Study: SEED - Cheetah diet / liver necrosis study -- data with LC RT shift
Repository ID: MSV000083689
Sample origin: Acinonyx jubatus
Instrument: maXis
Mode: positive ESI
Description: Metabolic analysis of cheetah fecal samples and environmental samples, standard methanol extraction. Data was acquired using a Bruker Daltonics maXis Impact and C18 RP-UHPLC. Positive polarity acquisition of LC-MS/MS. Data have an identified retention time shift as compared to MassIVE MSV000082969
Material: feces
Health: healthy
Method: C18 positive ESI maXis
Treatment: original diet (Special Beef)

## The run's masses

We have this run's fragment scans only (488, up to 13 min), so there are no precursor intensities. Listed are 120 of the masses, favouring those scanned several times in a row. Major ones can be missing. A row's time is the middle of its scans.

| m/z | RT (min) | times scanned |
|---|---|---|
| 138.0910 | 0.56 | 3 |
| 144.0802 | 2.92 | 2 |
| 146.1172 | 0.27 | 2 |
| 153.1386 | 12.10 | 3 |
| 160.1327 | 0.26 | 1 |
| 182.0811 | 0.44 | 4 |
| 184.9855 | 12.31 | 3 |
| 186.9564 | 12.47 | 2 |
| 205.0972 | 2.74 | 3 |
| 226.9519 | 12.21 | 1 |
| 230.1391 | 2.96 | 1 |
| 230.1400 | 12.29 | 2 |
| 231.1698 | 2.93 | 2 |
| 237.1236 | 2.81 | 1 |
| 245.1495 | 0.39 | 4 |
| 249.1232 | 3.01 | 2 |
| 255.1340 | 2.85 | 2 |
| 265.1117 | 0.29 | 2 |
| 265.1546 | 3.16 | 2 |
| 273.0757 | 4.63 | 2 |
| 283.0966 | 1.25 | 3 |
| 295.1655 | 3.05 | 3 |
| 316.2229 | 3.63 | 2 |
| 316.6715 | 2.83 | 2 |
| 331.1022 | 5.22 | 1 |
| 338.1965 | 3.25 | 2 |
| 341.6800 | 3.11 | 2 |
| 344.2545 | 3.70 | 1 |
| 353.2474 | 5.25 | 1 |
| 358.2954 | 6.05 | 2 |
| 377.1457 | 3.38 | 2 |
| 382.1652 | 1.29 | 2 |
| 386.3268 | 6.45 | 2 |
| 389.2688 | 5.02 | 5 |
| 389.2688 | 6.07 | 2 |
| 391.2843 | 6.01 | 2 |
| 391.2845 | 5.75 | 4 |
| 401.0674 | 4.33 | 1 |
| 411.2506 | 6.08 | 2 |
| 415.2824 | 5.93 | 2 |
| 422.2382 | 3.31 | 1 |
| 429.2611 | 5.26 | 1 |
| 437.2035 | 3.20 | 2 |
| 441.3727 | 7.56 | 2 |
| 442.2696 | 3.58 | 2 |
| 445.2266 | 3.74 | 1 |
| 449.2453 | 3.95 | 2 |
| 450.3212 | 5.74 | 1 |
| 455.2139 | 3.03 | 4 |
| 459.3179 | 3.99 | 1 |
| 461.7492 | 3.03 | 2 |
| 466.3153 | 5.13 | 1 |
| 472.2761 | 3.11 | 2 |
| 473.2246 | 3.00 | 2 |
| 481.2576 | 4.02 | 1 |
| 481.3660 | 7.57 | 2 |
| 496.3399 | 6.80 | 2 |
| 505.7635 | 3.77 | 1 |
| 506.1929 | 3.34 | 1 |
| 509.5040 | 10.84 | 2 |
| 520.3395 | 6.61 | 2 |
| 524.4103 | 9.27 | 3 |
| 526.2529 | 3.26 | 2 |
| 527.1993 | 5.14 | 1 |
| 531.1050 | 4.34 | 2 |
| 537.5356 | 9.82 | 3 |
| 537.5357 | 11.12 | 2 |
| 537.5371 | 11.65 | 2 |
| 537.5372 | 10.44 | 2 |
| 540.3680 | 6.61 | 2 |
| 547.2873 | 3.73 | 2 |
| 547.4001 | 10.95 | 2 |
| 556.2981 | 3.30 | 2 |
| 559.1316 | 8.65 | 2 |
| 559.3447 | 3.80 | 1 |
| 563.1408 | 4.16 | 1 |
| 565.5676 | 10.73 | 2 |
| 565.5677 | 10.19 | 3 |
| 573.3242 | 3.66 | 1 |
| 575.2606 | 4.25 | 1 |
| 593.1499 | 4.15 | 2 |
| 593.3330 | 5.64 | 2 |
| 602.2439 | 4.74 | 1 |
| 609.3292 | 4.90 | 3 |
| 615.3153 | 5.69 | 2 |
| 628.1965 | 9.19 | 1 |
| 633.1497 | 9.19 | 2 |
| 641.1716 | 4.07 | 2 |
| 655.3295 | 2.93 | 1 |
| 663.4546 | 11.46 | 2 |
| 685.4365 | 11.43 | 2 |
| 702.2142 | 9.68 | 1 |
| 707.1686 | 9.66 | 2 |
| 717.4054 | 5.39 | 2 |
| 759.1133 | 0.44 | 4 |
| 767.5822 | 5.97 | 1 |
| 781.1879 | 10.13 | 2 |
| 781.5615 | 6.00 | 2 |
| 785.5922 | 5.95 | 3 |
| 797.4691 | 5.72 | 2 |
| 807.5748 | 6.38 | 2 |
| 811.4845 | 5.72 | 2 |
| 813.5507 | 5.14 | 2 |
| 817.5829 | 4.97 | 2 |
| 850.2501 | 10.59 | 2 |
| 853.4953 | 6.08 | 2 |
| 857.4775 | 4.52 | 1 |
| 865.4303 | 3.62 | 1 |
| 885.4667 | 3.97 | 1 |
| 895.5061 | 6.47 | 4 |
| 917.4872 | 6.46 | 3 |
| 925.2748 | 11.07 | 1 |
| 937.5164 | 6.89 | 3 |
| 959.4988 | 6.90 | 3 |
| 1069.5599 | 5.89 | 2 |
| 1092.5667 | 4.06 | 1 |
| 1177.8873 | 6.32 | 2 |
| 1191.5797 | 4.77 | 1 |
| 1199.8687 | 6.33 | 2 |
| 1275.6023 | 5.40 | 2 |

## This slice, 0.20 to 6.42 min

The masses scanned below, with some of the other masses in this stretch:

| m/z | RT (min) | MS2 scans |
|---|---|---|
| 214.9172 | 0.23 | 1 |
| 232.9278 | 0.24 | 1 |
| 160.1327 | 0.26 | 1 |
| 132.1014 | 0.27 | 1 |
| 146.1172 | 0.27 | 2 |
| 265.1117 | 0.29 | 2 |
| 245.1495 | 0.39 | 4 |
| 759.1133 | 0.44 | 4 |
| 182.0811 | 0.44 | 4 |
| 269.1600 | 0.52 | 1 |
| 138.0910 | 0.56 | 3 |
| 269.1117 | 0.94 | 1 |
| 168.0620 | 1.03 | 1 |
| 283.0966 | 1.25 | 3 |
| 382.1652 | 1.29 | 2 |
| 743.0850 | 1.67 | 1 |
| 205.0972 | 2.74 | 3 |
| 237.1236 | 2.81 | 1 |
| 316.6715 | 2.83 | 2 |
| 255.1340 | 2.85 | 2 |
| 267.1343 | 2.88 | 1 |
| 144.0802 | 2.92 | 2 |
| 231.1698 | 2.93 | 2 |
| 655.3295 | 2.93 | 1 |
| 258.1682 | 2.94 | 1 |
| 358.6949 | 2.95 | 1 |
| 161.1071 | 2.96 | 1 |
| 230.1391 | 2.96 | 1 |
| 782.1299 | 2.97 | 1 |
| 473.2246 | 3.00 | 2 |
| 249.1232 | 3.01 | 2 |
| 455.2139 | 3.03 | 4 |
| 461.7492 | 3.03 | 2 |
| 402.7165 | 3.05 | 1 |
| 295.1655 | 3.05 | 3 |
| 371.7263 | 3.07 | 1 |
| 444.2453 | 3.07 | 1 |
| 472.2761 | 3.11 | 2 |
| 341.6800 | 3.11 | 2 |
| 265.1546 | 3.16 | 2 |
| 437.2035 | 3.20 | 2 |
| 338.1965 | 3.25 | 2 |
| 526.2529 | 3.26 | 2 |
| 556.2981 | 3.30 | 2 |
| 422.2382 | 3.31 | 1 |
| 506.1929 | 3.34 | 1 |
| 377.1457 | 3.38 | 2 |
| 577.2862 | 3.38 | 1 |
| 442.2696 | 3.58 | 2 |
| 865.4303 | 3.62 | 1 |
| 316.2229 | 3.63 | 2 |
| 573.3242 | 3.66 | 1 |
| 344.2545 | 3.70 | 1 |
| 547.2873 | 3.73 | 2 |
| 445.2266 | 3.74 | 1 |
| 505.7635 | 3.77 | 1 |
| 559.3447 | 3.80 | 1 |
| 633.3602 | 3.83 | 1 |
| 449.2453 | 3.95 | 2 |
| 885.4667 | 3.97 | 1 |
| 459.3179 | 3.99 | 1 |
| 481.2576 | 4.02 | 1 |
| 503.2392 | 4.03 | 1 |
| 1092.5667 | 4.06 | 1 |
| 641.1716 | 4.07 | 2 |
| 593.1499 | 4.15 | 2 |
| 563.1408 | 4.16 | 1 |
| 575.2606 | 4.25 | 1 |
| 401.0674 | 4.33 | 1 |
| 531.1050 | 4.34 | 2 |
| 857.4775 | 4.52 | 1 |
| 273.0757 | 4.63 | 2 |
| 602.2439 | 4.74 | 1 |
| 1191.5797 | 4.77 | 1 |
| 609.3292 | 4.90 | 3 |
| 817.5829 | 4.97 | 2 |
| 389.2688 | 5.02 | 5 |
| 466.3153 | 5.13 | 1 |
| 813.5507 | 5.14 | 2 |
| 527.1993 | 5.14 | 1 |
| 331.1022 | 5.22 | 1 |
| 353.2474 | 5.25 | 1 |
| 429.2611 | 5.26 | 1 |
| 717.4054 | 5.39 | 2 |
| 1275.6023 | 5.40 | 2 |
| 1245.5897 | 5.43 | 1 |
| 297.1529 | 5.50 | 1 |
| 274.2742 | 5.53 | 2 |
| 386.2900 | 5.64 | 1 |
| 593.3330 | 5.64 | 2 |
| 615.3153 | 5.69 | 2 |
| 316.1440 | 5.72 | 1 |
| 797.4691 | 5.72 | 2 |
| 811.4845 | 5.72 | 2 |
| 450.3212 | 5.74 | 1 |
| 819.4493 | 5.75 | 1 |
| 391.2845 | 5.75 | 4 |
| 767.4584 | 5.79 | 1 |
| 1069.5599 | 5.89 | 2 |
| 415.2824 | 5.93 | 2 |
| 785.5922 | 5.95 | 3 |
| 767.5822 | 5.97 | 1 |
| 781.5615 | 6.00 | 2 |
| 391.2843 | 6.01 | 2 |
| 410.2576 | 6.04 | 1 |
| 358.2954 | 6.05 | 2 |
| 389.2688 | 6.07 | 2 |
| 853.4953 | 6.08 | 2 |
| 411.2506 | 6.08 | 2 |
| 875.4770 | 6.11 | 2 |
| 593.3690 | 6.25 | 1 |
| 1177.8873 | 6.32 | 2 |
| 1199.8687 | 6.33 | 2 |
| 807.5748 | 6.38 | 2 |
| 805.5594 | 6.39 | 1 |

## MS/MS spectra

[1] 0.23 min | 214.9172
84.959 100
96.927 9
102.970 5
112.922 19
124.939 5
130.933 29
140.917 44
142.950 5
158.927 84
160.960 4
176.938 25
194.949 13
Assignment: Likely inorganic or metal-containing ion.

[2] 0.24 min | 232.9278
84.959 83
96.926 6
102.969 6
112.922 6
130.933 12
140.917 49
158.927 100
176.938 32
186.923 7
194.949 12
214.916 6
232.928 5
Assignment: Likely inorganic or metal-containing ion.

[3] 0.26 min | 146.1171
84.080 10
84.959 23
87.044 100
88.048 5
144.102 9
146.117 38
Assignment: [M]+ of C7H16NO2; best candidate, uncertain: Acetylcholine, CC(=O)OCC[N+](C)(C)C.
Peak formulas, by exact mass:
84.080 C5H10N+
87.044 C4H7O2+
146.117 precursor
Ranked candidates for C7H16NO2 [M]+:
Acetylcholine, CC(=O)OCC[N+](C)(C)C, p=0.57
Deoxycarnitine, C[N+](C)(C)CCCC(=O)O, p=0.09
not listed, p=0.34

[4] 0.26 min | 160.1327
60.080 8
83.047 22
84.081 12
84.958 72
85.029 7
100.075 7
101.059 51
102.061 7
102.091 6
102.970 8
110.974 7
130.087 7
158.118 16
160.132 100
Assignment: Ion formula C8H18NO2+; adduct and structure open.

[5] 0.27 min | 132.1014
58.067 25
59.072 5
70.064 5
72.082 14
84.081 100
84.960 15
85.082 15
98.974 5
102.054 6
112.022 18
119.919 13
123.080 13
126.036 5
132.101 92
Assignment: Ion formula C6H14NO2+; adduct and structure open.

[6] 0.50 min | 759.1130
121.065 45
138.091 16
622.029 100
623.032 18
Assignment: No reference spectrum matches. Formula: undetermined. Small ions: 138.091 C8H12NO+, 121.065 C8H9O+.

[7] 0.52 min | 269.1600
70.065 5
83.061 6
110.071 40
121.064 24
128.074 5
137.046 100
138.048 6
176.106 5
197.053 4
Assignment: Ion formula probably C12H21N4O3+. This scan alone may not settle the call.
Peak formulas, by exact mass:
70.065 C4H8N+
83.061 C4H7N2+
110.071 C5H8N3+
121.064 C8H9O+
137.046 C5H5N4O+
176.106 C11H14NO+
Ranked candidates for C12H20N4O3 [M+H]+:
Histidinyl-Isoleucine, CCC(C)C(NC(=O)C(N)Cc1c[nH]cn1)C(=O)O, p=0.08
Histidinyl-Leucine, CC(C)CC(NC(=O)C(N)Cc1c[nH]cn1)C(=O)O, p=0.06
not listed, p=0.86

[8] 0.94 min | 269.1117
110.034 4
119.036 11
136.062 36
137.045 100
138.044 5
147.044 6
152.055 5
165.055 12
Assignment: Ion formula probably C12H17N2O5+. This scan alone may not settle the call.

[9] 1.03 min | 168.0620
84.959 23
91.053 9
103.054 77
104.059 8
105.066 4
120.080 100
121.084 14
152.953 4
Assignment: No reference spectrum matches. Formula: undetermined.

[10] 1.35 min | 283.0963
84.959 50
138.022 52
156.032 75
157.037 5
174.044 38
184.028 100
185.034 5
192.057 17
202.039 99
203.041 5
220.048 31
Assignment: Reads as calcium adduct ion (CaC11H19N2O4+).

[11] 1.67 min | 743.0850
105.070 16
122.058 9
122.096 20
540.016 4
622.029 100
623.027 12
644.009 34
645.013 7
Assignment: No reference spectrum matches. Formula: undetermined. Small ions: 122.096 C8H12N+, 105.070 C8H9+.

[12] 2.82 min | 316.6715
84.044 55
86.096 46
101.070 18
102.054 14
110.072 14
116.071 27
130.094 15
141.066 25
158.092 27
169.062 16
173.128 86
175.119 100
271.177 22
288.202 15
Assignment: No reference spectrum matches. Formula: undetermined. Small ions: 116.071 C5H10NO2+, 101.070 C4H9N2O+, 86.096 C5H12N+, 84.044 C4H6NO+.

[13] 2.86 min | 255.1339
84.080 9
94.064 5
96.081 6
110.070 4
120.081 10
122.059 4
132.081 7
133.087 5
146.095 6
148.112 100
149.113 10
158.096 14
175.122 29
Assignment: C12H19N2O4+; most likely C12H18N2O4 as [M+H]+. No structure assigned.
Peak formulas, by exact mass:
84.080 C5H10N+
94.064 C6H8N+
96.081 C6H10N+
120.081 C8H10N+
122.059 C7H8NO+
132.081 C9H10N+
146.095 C10H12N+
148.112 C10H14N+
158.096 C11H12N+
175.122 C11H15N2+

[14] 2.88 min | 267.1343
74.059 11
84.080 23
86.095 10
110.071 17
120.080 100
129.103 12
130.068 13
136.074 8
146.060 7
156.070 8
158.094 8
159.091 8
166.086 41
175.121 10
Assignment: Tentatively H-Thr-Phe-OH, CC(O)C(N)C(=O)NC(Cc1ccccc1)C(=O)O or a related isomer (C13H18N2O4, [M+H]+). Likely class: Carboxylic acids and derivatives.
Peak formulas, by exact mass:
74.059 C3H8NO+
84.080 C5H10N+
120.080 C8H10N+
136.074 C8H10NO+
146.060 C9H8NO+
159.091 C10H11N2+
166.086 C9H12NO2+
Ranked candidates for C13H18N2O4 [M+H]+:
H-Thr-Phe-OH, CC(O)C(N)C(=O)NC(Cc1ccccc1)C(=O)O, p=0.21
not listed, p=0.79

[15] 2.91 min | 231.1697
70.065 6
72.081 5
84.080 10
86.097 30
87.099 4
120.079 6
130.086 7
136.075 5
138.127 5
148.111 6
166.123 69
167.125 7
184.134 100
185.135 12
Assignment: Ion formula probably C11H23N2O3+. This scan alone may not settle the call.
Peak formulas, by exact mass:
70.065 C4H8N+
72.081 C4H10N+
84.080 C5H10N+
86.097 C5H12N+
130.086 C6H12NO2+
136.075 C8H10NO+
138.127 C9H16N+
148.111 C10H14N+
166.123 C10H16NO+
184.134 C10H18NO2+

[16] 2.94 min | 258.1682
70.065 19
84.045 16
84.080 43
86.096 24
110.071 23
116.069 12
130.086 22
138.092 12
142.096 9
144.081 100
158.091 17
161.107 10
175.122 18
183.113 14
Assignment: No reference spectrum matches. Formula: undetermined. Small ions: 161.107 C10H13N2+, 130.086 C6H12NO2+, 110.071 C5H8N3+, 86.096 C5H12N+, 84.080 C5H10N+, 70.065 C4H8N+.

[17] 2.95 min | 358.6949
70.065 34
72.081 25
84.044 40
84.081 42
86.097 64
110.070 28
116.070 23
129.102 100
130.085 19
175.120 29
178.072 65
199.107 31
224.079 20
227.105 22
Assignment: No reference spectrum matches. Formula: undetermined. Small ions: 129.102 C6H13N2O+, 116.070 C5H10NO2+, 86.097 C5H12N+, 84.081 C5H10N+, 84.044 C4H6NO+, 72.081 C4H10N+, 70.065 C4H8N+.

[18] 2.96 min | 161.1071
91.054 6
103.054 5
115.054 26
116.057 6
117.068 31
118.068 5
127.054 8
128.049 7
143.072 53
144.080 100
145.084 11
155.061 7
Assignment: [M+H]+ of C10H12N2, probably Tryptamine, NCCc1c[nH]c2ccccc12. Likely class: Indoles and derivatives.
Peak formulas, by exact mass:
91.054 C7H7+
103.054 C8H7+
115.054 C9H7+
143.072 C10H9N+•
144.080 C10H10N+
Ranked candidates for C10H12N2 [M+H]+:
Tryptamine, NCCc1c[nH]c2ccccc12, p=0.83
not listed, p=0.17

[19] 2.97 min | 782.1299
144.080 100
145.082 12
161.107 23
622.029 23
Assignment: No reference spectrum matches. Formula: undetermined. Small ions: 161.107 C10H13N2+, 144.080 C10H10N+.

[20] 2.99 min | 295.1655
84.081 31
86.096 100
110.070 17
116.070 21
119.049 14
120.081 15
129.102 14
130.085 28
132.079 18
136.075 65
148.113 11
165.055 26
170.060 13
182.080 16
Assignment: Tentatively H-Leu-Tyr-OH, CC(C)CC(N)C(=O)NC(Cc1ccc(O)cc1)C(=O)O or a related isomer (C15H22N2O4, [M+H]+). Likely class: Carboxylic acids and derivatives.
Peak formulas, by exact mass:
84.081 C5H10N+
86.096 C5H12N+
116.070 C5H10NO2+
119.049 C8H7O+
120.081 C8H10N+
129.102 C6H13N2O+
130.085 C6H12NO2+
136.075 C8H10NO+
165.055 C9H9O3+
182.080 C9H12NO3+
Ranked candidates for C15H22N2O4 [M+H]+:
H-Leu-Tyr-OH, CC(C)CC(N)C(=O)NC(Cc1ccc(O)cc1)C(=O)O, p=0.45
Ile-Tyr, CCC(C)C(N)C(=O)NC(Cc1ccc(O)cc1)C(=O)O, p=0.08
not listed, p=0.47

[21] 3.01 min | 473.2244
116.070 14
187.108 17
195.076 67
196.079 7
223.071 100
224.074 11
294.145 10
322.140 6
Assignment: Ion formula probably C20H33N4O9+. This ion alone may not settle the call.
Peak formulas, by exact mass:
116.070 C5H10NO2+
187.108 C8H15N2O3+
195.076 C9H11N2O3+
223.071 C10H11N2O4+
294.145 C14H20N3O4+
322.140 C15H20N3O5+

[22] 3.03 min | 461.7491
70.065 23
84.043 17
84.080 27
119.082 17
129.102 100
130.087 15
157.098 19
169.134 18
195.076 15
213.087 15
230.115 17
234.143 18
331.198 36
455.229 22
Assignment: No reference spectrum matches. Formula: undetermined. Small ions: 129.102 C6H13N2O+, 84.080 C5H10N+, 70.065 C4H8N+.

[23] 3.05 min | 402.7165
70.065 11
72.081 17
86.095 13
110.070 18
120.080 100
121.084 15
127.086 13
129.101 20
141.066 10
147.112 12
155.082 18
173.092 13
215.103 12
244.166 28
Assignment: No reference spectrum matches. Formula: undetermined. Small ions: 147.112 C6H15N2O2+, 141.066 C6H9N2O2+, 120.080 C8H10N+, 72.081 C4H10N+, 70.065 C4H8N+.

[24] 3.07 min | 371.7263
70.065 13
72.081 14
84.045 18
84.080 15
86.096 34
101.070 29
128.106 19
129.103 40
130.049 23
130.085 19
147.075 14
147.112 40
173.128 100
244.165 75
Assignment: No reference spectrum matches. Formula: undetermined. Small ions: 147.112 C6H15N2O2+, 129.103 C6H13N2O+, 101.070 C4H9N2O+, 86.096 C5H12N+, 84.080 C5H10N+, 84.045 C4H6NO+, 72.081 C4H10N+, 70.065 C4H8N+.

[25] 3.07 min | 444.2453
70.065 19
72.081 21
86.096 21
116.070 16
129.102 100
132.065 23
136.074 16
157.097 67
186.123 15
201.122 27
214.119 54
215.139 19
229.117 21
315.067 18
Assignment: C19H34N5O7+; most likely C19H33N5O7 as [M+H]+. No structure assigned.
Peak formulas, by exact mass:
70.065 C4H8N+
72.081 C4H10N+
86.096 C5H12N+
116.070 C5H10NO2+
129.102 C6H13N2O+
132.065 C5H10NO3+
157.097 C7H13N2O2+
186.123 C8H16N3O2+
201.122 C9H17N2O3+
214.119 C9H16N3O3+
215.139 C10H19N2O3+
229.117 C8H15N5O3+•
Ranked candidates for C19H33N5O7 [M+H]+:
CC(C)C(NC(=O)CN)C(=O)NCC(=O)NC(C(=O)N1CC(O)CC1C(=O)O)C(C)C (in silico), p=0.15
not listed, p=0.85

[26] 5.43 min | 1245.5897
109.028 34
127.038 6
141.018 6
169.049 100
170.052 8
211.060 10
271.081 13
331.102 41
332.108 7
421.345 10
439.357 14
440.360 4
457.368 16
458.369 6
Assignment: Tentatively Soyasaponin Ah, CC(=O)OCC1OC(OC2C(O)COC(OC3C(O)C(C)(C)CC4C5=CCC6C7(C)CCC(OC8OC(C(=O)O)C(O)C(O)C8OC8OCC(O)C(O)C8O)C(C)(CO)C7CCC6(C)C5(C)CCC43C)C2O)C(OC(C)=O)C(OC(C)=O)C1OC(C)=O or a related isomer (C60H92O27, [M+H]+). Likely class: Prenol lipids.
Peak formulas, by exact mass:
109.028 C6H5O2+
127.038 C6H7O3+
141.018 C6H5O4+
169.049 C8H9O4+
211.060 C10H11O5+
271.081 C12H15O7+
331.102 C14H19O9+
421.345 C30H45O+
439.357 C30H47O2+
457.368 C30H49O3+

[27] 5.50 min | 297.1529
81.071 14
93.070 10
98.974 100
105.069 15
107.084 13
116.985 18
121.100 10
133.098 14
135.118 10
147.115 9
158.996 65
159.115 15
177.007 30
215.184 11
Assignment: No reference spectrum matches. Formula: undetermined. Small ions: 121.100 C9H13+, 93.070 C7H9+.

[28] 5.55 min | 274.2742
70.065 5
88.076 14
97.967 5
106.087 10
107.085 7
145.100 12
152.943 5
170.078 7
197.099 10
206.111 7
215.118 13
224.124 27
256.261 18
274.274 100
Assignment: Ion formula probably C16H36NO2+.

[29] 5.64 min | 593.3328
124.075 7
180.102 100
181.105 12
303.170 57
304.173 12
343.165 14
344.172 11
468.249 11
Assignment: [M+H]+ of C33H44N4O6; best candidate, uncertain: Urobilinogen, CCC1=C(C)C(Cc2[nH]c(Cc3[nH]c(CC4NC(=O)C(C)=C4CC)c(C)c3CCC(=O)O)c(CCC(=O)O)c2C)NC1=O. Likely class: Tetrapyrroles and derivatives.
Peak formulas, by exact mass:
124.075 C7H10NO+
180.102 C10H14NO2+
303.170 C17H23N2O3+
343.165 C19H23N2O4+
344.172 C19H24N2O4+•
468.249 C26H34N3O5+
Ranked candidates for C33H44N4O6 [M+H]+:
Urobilinogen, CCC1=C(C)C(Cc2[nH]c(Cc3[nH]c(CC4NC(=O)C(C)=C4CC)c(C)c3CCC(=O)O)c(CCC(=O)O)c2C)NC1=O, p=0.65
CCC1=C(C)C(Cc2[nH]c(Cc3[nH]c(CC4NC(=O)C(CC)=C4C)c(C)c3CCC(=O)O)c(CCC(=O)O)c2C)NC1=O, p=0.06
not listed, p=0.29

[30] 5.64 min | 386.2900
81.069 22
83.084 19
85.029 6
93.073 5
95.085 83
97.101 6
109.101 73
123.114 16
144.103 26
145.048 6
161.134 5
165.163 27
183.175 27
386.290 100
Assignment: Ion formula probably C21H40NO5+. This ion alone may not settle the call.
Peak formulas, by exact mass:
81.069 C6H9+
85.029 C4H5O2+
95.085 C7H11+
97.101 C7H13+
109.101 C8H13+
165.163 C12H21+
386.290 precursor

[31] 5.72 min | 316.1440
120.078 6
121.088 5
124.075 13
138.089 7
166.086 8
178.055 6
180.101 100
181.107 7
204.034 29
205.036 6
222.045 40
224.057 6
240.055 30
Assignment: Reads as calcium adduct ion (CaC13H26NO5+).

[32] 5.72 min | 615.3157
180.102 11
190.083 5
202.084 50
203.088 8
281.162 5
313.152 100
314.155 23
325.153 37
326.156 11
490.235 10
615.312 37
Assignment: Appears at about the same time as scan 29, and together they fit one molecule, C33H44N4O6, as [M+H]+ there and [M+Na]+ here. [M+Na]+ of C33H44N4O6; best candidate, uncertain: Urobilinogen, CCC1=C(C)C(Cc2[nH]c(Cc3[nH]c(CC4NC(=O)C(C)=C4CC)c(C)c3CCC(=O)O)c(CCC(=O)O)c2C)NC1=O. Likely class: Tetrapyrroles and derivatives.
Peak formulas, by exact mass:
180.102 C10H14NO2+
202.084 C10H13NNaO2+
313.152 C16H22N2NaO3+
615.312 precursor
Ranked candidates for C33H44N4O6 [M+Na]+:
Urobilinogen, CCC1=C(C)C(Cc2[nH]c(Cc3[nH]c(CC4NC(=O)C(C)=C4CC)c(C)c3CCC(=O)O)c(CCC(=O)O)c2C)NC1=O, p=0.56
CCC1=C(C)C(Cc2[nH]c(Cc3[nH]c(CC4NC(=O)C(CC)=C4C)c(C)c3CCC(=O)O)c(CCC(=O)O)c2C)NC1=O, p=0.16
not listed, p=0.28

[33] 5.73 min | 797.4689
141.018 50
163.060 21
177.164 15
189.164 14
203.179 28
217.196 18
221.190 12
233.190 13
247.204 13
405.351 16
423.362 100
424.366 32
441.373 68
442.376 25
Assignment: Tentatively Soyasaponin III, CC1(C)CC(O)C2(C)CCC3(C)C(=CCC4C5(C)CCC(OC6OC(C(=O)O)C(O)C(O)C6OC6OC(CO)C(O)C(O)C6O)C(C)(CO)C5CCC43C)C2C1 or a related isomer (C42H68O14, [M+H]+). Likely class: Prenol lipids.
Peak formulas, by exact mass:
141.018 C6H5O4+
163.060 C6H11O5+
177.164 C13H21+
189.164 C14H21+
203.179 C15H23+
221.190 C15H25O+
233.190 C16H25O+
247.204 C17H27O+
405.351 C30H45+
423.362 C30H47O+
441.373 C30H49O2+

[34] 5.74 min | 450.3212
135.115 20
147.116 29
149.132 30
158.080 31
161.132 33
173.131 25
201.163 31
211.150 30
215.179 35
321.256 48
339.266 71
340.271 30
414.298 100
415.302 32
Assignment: [M+H]+ of C26H43NO5, probably Glycoursodeoxycholic acid, CC(CCC(=O)NCC(=O)O)C1CCC2C3C(O)CC4CC(O)CCC4(C)C3CCC12C. Likely class: Steroids and steroid derivatives.
Peak formulas, by exact mass:
147.116 C11H15+
149.132 C11H17+
158.080 C7H12NO3+
161.132 C12H17+
201.163 C15H21+
215.179 C16H23+
321.256 C24H33+
339.266 C24H35O+
414.298 C26H40NO3+
Ranked candidates for C26H43NO5 [M+H]+:
Glycoursodeoxycholic acid, CC(CCC(=O)NCC(=O)O)C1CCC2C3C(O)CC4CC(O)CCC4(C)C3CCC12C, p=0.80
glycodeoxycholic acid, CC(CCC(=O)NCC(=O)O)C1CCC2C3CCC4CC(O)CCC4(C)C3CC(O)C12C, p=0.03
not listed, p=0.17

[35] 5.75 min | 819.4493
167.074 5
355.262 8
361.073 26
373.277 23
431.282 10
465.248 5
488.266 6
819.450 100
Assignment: Appears at about the same time as scan 33, and the two masses fit one molecule, C42H68O14, as [M+H]+ there and [M+Na]+ here. The ion is then C42H68NaO14+.

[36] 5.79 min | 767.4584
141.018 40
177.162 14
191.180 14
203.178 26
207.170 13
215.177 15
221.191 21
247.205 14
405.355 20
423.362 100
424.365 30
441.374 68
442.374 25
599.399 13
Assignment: [M+H]+ of C41H66O13; probably Soyasaponin IV, CC1(C)CC(O)C2(C)CCC3(C)C(=CCC4C5(C)CCC(OC6OC(C(=O)O)C(O)C(O)C6OC6OCC(O)C(O)C6O)C(C)(CO)C5CCC43C)C2C1 or a near isomer.
Peak formulas, by exact mass:
141.018 C6H5O4+
191.180 C14H23+
203.178 C15H23+
247.205 C17H27O+
423.362 C30H47O+
441.374 C30H49O2+
599.399 C29H59O12+
Ranked candidates for C41H66O13 [M+H]+:
Soyasaponin IV, CC1(C)CC(O)C2(C)CCC3(C)C(=CCC4C5(C)CCC(OC6OC(C(=O)O)C(O)C(O)C6OC6OCC(O)C(O)C6O)C(C)(CO)C5CCC43C)C2C1, p=0.31
CC1(C)CC(O)C2(C)CCC3(C)C(=CCC4C5(C)CCC(OC6OC(C(=O)O)C(O)C(O)C6OC6OC(CO)C(O)C6O)C(C)(CO)C5CCC43C)C2C1, p=0.05
not listed, p=0.64

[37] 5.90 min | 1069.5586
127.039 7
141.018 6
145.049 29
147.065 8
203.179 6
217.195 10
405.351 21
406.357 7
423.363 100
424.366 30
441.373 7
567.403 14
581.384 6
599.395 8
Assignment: [M+H]+ of C54H84O21; probably Soyasaponin bg, CC1=C(O)C(=O)CC(OC2CC(C)(C)CC3C4=CCC5C6(C)CCC(OC7OC(C(=O)O)C(O)C(O)C7OC7OC(CO)C(O)C(O)C7OC7OC(C)C(O)C(O)C7O)C(C)(CO)C6CCC5(C)C4(C)CCC23C)O1 or a near isomer.
Peak formulas, by exact mass:
127.039 C6H7O3+
141.018 C6H5O4+
145.049 C6H9O4+
147.065 C6H11O4+
203.179 C15H23+
217.195 C16H25+
405.351 C30H45+
423.363 C30H47O+
441.373 C30H49O2+
599.395 C36H55O7+

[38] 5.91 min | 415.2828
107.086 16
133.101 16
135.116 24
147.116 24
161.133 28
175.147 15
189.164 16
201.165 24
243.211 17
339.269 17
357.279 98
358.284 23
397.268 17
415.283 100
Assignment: Putatively ChenoDeoxyCholic acid (C24H40O4, [M+Na]+): C1CC2C3C(O)CC4CC(O)CCC4(C)C3CCC2(C)C1C(C)CCC(=O)O Could also be Isodeoxycholic acid (CC(CCC(=O)O)C1CCC2C3C(O)CC4CCCCC4(C)C3CC(O)C12C). (Lipids and lipid-like molecules > Steroids and steroid derivatives).
Peak formulas, by exact mass:
107.086 C8H11+
133.101 C10H13+
135.116 C10H15+
147.116 C11H15+
161.133 C12H17+
175.147 C13H19+
189.164 C14H21+
243.211 C18H27+
357.279 C24H37O2+

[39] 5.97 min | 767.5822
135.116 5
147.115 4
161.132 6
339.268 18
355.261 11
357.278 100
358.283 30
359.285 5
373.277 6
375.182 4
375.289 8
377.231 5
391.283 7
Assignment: C48H79O7+; most likely C48H78O7 as [M+H]+. No structure assigned. Likely class: Steroids and steroid derivatives.
Peak formulas, by exact mass:
135.116 C10H15+
161.132 C12H17+
339.268 C24H35O+
355.261 C24H35O2+
357.278 C24H37O2+
375.289 C24H39O3+
377.231 C22H33O5+
391.283 C24H39O4+
Ranked candidates for C48H78O7 [M+H]+:
CC(CCC(=O)OC1CCC2(C)C(C1)CC(O)C1C2CCC2(C)C(C(C)CCC(=O)O)CCC12)C1CCC2C3C(O)CC4CC(O)CCC4(C)C3CCC12C, p=0.12
CC(CCC(=O)OC1CCC2(C)C(CCC3C2CC(O)C2(C)C(C(C)CCC(=O)O)CCC32)C1)C1CCC2C3CCC4CC(O)CCC4(C)C3CC(O)C12C, p=0.08
CC(CCC(=O)O)C1CCC2C3C(O)CC4CC(OC(=O)CCC(C)C5CCC6C7CCC8CC(O)CCC8(C)C7CC(O)C56C)CCC4(C)C3CCC12C, p=0.03
CC(CCC(=O)OC1CCC2(C)C(C1)CC(O)C1C2CCC2(C)C(C(C)CCC(=O)O)CCC12)C1CCC2C3CC(O)C4CC(O)CCC4(C)C3CCC12C, p=0.03
CC(CCC(=O)OC1CC2CC(O)CCC2(C)C2CCC3(C)C(C(C)CCC(=O)O)CCC3C12)C1CCC2C3C(O)CC4CC(O)CCC4(C)C3CCC12C, p=0.03
not listed, p=0.71

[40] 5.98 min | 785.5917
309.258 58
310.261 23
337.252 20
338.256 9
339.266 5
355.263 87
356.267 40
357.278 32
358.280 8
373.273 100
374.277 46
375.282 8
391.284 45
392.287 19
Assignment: Elutes with scan 38, and the two masses fit one molecule, C24H40O4, as [M+Na]+ there and [2M+H]+ here. The ion is then C48H81O8+.
Peak formulas, by exact mass:
309.258 C23H33+
337.252 C24H33O+
355.263 C24H35O2+
357.278 C24H37O2+
373.273 C24H37O3+
391.284 C24H39O4+

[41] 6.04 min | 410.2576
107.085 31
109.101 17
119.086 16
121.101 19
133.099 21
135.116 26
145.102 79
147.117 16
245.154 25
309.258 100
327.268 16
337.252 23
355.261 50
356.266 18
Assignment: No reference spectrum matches. Formula: undetermined. Small ions: 147.117 C11H15+, 135.116 C10H15+, 121.101 C9H13+, 119.086 C9H11+, 109.101 C8H13+, 107.085 C8H11+.

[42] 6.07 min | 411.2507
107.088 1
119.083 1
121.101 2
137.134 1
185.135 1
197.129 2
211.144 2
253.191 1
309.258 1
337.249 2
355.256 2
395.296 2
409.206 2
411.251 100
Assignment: Ion formula probably C24H36NaO4+.
Peak formulas, by exact mass:
121.101 C9H13+
309.258 C23H33+
337.249 C22H34NaO+
411.251 precursor
Ranked candidates for C24H36O4 [M+Na]+:
9(11),(5beta)-Cholenic acid-3alpha-ol-12-one, CC(CCC(=O)O)C1CCC2C3CCC4CC(O)CCC4(C)C3=CC(=O)C12C, p=0.10
CC(CCC(=O)O)C1CCC2C3=CCC4CC(O)CCC4(C)C3=CC(O)C21C, p=0.05
3alpha,12alpha-Dihydroxy-5beta-chola-7,14-dien-24-oic Acid, CC(CCC(=O)O)C1CC=C2C3=CCC4CC(O)CCC4(C)C3CC(O)C21C, p=0.04
not listed, p=0.81

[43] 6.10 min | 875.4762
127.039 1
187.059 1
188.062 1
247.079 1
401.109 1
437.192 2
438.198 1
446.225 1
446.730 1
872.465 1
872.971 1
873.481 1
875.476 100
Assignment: C45H72NaO15+; most likely C45H72O15 as [M+Na]+. No structure assigned. This ion alone may not settle the call.
Peak formulas, by exact mass:
127.039 C6H7O3+
187.059 C8H11O5+
188.062 C15H8+•
247.079 C8H16NaO7+
401.109 C17H21O11+
437.192 C24H30NaO6+
446.225 C32H30O2+•
875.476 precursor

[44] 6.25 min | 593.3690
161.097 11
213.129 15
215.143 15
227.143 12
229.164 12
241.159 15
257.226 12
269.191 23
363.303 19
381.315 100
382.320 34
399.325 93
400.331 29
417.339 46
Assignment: C33H53O9+; most likely C33H52O9 as [M+H]+. No structure assigned.
Peak formulas, by exact mass:
161.097 C11H13O+
215.143 C15H19O+
227.143 C16H19O+
241.159 C17H21O+
257.226 C19H29+
269.191 C19H25O+
363.303 C27H39+
381.315 C27H41O+
399.325 C27H43O2+

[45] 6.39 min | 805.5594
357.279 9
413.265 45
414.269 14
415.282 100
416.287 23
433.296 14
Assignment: Ion formula probably C48H78NaO8+. Likely class: Steroids and steroid derivatives.
Peak formulas, by exact mass:
357.279 C24H37O2+
413.265 C24H38NaO4+
433.296 C26H41O5+
Ranked candidates for C48H78O8 [M+Na]+:
CC(CCC(=O)OC1CCC2(C)C(C1)CC(O)C1C2CC(O)C2(C)C(C(C)CCC(=O)O)CCC12)C1CCC2C3CCC4CC(O)CCC4(C)C3CC(O)C12C, p=0.13
CC(CCC(=O)OC1CCC2(C)C(C1)CC(O)C1C2CC(O)C2(C)C(C(C)CCC(=O)O)CCC12)C1CCC2C3C(O)CC4CC(O)CCC4(C)C3CCC12C, p=0.11
not listed, p=0.76

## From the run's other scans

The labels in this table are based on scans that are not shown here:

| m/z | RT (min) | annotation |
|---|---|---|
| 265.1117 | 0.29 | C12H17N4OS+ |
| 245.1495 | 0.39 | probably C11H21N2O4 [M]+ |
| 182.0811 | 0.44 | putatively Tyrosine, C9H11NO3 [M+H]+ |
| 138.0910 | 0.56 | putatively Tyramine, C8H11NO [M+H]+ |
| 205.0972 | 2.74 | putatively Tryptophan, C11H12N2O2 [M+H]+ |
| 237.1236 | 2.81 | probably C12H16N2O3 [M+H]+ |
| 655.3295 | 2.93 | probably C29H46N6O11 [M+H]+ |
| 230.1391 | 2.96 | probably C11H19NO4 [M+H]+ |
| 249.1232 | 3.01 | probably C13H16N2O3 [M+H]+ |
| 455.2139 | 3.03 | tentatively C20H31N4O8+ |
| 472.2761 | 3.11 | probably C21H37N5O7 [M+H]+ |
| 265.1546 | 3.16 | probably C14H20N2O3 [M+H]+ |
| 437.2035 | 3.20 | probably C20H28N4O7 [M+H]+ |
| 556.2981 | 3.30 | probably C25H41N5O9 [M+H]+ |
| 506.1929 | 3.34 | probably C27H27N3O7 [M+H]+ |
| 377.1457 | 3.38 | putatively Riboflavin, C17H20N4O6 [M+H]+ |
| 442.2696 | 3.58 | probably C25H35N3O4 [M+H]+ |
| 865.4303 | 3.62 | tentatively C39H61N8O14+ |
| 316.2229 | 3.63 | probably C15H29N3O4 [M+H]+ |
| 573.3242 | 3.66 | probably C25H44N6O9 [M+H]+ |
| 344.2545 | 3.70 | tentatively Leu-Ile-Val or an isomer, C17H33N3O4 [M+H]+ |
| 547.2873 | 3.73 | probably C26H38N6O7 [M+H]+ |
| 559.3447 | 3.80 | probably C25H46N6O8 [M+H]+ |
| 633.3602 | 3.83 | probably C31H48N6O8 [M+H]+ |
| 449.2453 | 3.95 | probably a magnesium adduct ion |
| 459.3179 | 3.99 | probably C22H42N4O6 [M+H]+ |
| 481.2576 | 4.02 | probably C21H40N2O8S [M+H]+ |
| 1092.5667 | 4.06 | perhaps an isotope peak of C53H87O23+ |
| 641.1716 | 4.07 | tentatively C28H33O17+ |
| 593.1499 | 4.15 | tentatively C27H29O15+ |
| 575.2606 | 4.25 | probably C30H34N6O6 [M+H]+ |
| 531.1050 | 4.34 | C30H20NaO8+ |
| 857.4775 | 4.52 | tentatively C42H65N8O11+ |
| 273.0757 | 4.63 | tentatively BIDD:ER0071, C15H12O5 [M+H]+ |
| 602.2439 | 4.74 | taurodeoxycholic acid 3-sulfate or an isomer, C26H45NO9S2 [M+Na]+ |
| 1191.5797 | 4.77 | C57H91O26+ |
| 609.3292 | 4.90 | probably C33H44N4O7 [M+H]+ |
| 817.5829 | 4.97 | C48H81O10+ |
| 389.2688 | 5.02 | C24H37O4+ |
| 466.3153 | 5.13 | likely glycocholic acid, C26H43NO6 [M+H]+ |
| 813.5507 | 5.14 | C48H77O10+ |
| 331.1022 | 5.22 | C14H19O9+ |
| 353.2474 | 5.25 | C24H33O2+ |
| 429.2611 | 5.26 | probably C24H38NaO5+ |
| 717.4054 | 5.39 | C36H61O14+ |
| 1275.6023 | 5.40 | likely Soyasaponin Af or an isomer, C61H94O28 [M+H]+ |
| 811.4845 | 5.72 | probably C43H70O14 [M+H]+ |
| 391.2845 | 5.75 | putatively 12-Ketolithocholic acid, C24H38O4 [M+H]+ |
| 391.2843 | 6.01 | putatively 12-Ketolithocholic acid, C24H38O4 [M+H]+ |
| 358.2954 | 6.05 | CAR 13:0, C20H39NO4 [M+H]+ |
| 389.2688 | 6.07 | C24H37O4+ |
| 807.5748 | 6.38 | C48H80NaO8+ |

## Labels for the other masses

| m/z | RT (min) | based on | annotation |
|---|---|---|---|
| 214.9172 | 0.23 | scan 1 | probably an inorganic or metal-containing ion |
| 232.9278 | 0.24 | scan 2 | probably an inorganic or metal-containing ion |
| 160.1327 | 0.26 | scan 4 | probably C8H18NO2+ |
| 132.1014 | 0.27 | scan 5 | probably C6H14NO2+ |
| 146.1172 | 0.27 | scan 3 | tentatively Acetylcholine, C7H16NO2 [M]+ |
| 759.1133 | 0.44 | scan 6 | unassigned |
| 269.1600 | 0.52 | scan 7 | tentatively C12H21N4O3+ |
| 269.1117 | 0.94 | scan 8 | tentatively C12H17N2O5+ |
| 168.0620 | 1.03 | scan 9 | unassigned |
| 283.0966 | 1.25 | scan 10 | probably a calcium adduct ion |
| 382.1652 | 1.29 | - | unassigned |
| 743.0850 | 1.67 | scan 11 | unassigned |
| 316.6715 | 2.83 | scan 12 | unassigned |
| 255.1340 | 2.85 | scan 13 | probably C12H18N2O4 [M+H]+ |
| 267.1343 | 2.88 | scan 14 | tentatively H-Thr-Phe-OH or an isomer, C13H18N2O4 [M+H]+ |
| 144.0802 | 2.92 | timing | probably [M+H-NH3]+ of the molecule that gives 161.1071 (likely Tryptamine) |
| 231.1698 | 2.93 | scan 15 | tentatively C11H23N2O3+ |
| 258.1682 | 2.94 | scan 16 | unassigned |
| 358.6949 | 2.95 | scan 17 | unassigned |
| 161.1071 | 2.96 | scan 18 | likely Tryptamine, C10H12N2 [M+H]+ |
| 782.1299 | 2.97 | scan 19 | unassigned |
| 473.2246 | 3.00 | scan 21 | tentatively C20H33N4O9+ |
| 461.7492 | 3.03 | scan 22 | unassigned |
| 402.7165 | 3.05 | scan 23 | unassigned |
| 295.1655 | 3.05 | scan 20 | tentatively H-Leu-Tyr-OH or an isomer, C15H22N2O4 [M+H]+ |
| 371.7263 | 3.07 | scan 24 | unassigned |
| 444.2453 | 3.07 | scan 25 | probably C19H33N5O7 [M+H]+ |
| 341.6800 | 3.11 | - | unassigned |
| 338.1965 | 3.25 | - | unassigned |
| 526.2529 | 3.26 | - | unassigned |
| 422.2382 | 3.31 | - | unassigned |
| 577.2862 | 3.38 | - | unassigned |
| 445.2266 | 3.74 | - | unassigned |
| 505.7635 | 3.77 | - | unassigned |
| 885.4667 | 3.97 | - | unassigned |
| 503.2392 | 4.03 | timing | probably [M+Na]+ of the molecule that gives 481.2576 (C21H40N2O8S) |
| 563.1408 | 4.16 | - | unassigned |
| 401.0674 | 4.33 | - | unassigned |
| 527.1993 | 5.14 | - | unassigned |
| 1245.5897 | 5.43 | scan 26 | tentatively Soyasaponin Ah or an isomer, C60H92O27 [M+H]+ |
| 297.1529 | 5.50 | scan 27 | unassigned |
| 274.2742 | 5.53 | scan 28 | tentatively C16H36NO2+ |
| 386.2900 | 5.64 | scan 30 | tentatively C21H40NO5+ |
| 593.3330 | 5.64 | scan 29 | tentatively Urobilinogen, C33H44N4O6 [M+H]+ |
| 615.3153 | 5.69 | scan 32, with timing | probably [M+Na]+ of the molecule that gives 593.3330 (tentatively Urobilinogen) |
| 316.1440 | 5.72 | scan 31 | probably a calcium adduct ion |
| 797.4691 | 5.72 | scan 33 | tentatively Soyasaponin III or an isomer, C42H68O14 [M+H]+ |
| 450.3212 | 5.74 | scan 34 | likely Glycoursodeoxycholic acid, C26H43NO5 [M+H]+ |
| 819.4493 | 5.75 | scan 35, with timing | probably [M+Na]+ of the molecule that gives 797.4691 (tentatively Soyasaponin III or an isomer) |
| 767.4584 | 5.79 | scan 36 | likely Soyasaponin IV or an isomer, C41H66O13 [M+H]+ |
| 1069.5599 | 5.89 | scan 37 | likely Soyasaponin bg or an isomer, C54H84O21 [M+H]+ |
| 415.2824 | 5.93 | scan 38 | putatively ChenoDeoxyCholic acid or an isomer, C24H40O4 [M+Na]+ |
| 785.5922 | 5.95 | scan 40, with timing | probably [2M+H]+ of the molecule that gives 415.2824 (putatively ChenoDeoxyCholic acid or an isomer) |
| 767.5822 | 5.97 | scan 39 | probably C48H78O7 [M+H]+ |
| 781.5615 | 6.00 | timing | probably [2M+H]+ of the molecule that gives 391.2843 (putatively 12-Ketolithocholic acid) |
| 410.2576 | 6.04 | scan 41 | unassigned |
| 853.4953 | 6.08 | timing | probably [M+H]+ of the molecule that gives 875.4770 (C45H72O15) |
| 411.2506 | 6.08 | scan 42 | tentatively C24H36NaO4+ |
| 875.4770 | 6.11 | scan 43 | probably C45H72O15 [M+Na]+ |
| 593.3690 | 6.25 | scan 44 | probably C33H52O9 [M+H]+ |
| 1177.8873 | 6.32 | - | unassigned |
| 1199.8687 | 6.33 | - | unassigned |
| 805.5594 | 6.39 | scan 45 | tentatively C48H78NaO8+ |

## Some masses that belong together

- At 2.96 min, 2 masses probably come from one molecule, likely Tryptamine (C10H12N2): 161.1071 [M+H]+ and 144.0802 [M+H-NH3]+.
- At 4.02 min, 2 masses probably come from one molecule, C21H40N2O8S: 481.2576 [M+H]+ and 503.2392 [M+Na]+.
- At 5.64 min, 2 masses probably come from one molecule, tentatively Urobilinogen (C33H44N4O6): 593.3330 [M+H]+ and 615.3153 [M+Na]+.
- At 5.72 min, 2 masses probably come from one molecule, tentatively Soyasaponin III or an isomer (C42H68O14): 797.4691 [M+H]+ and 819.4493 [M+Na]+.
- At 5.93 min, 2 masses probably come from one molecule, putatively ChenoDeoxyCholic acid or an isomer (C24H40O4): 415.2824 [M+Na]+ and 785.5922 [2M+H]+.
- At 6.01 min, 2 masses probably come from one molecule, putatively 12-Ketolithocholic acid (C24H38O4): 391.2843 [M+H]+ and 781.5615 [2M+H]+.
- At 6.11 min, 2 masses probably come from one molecule, C45H72O15: 875.4770 [M+Na]+ and 853.4953 [M+H]+.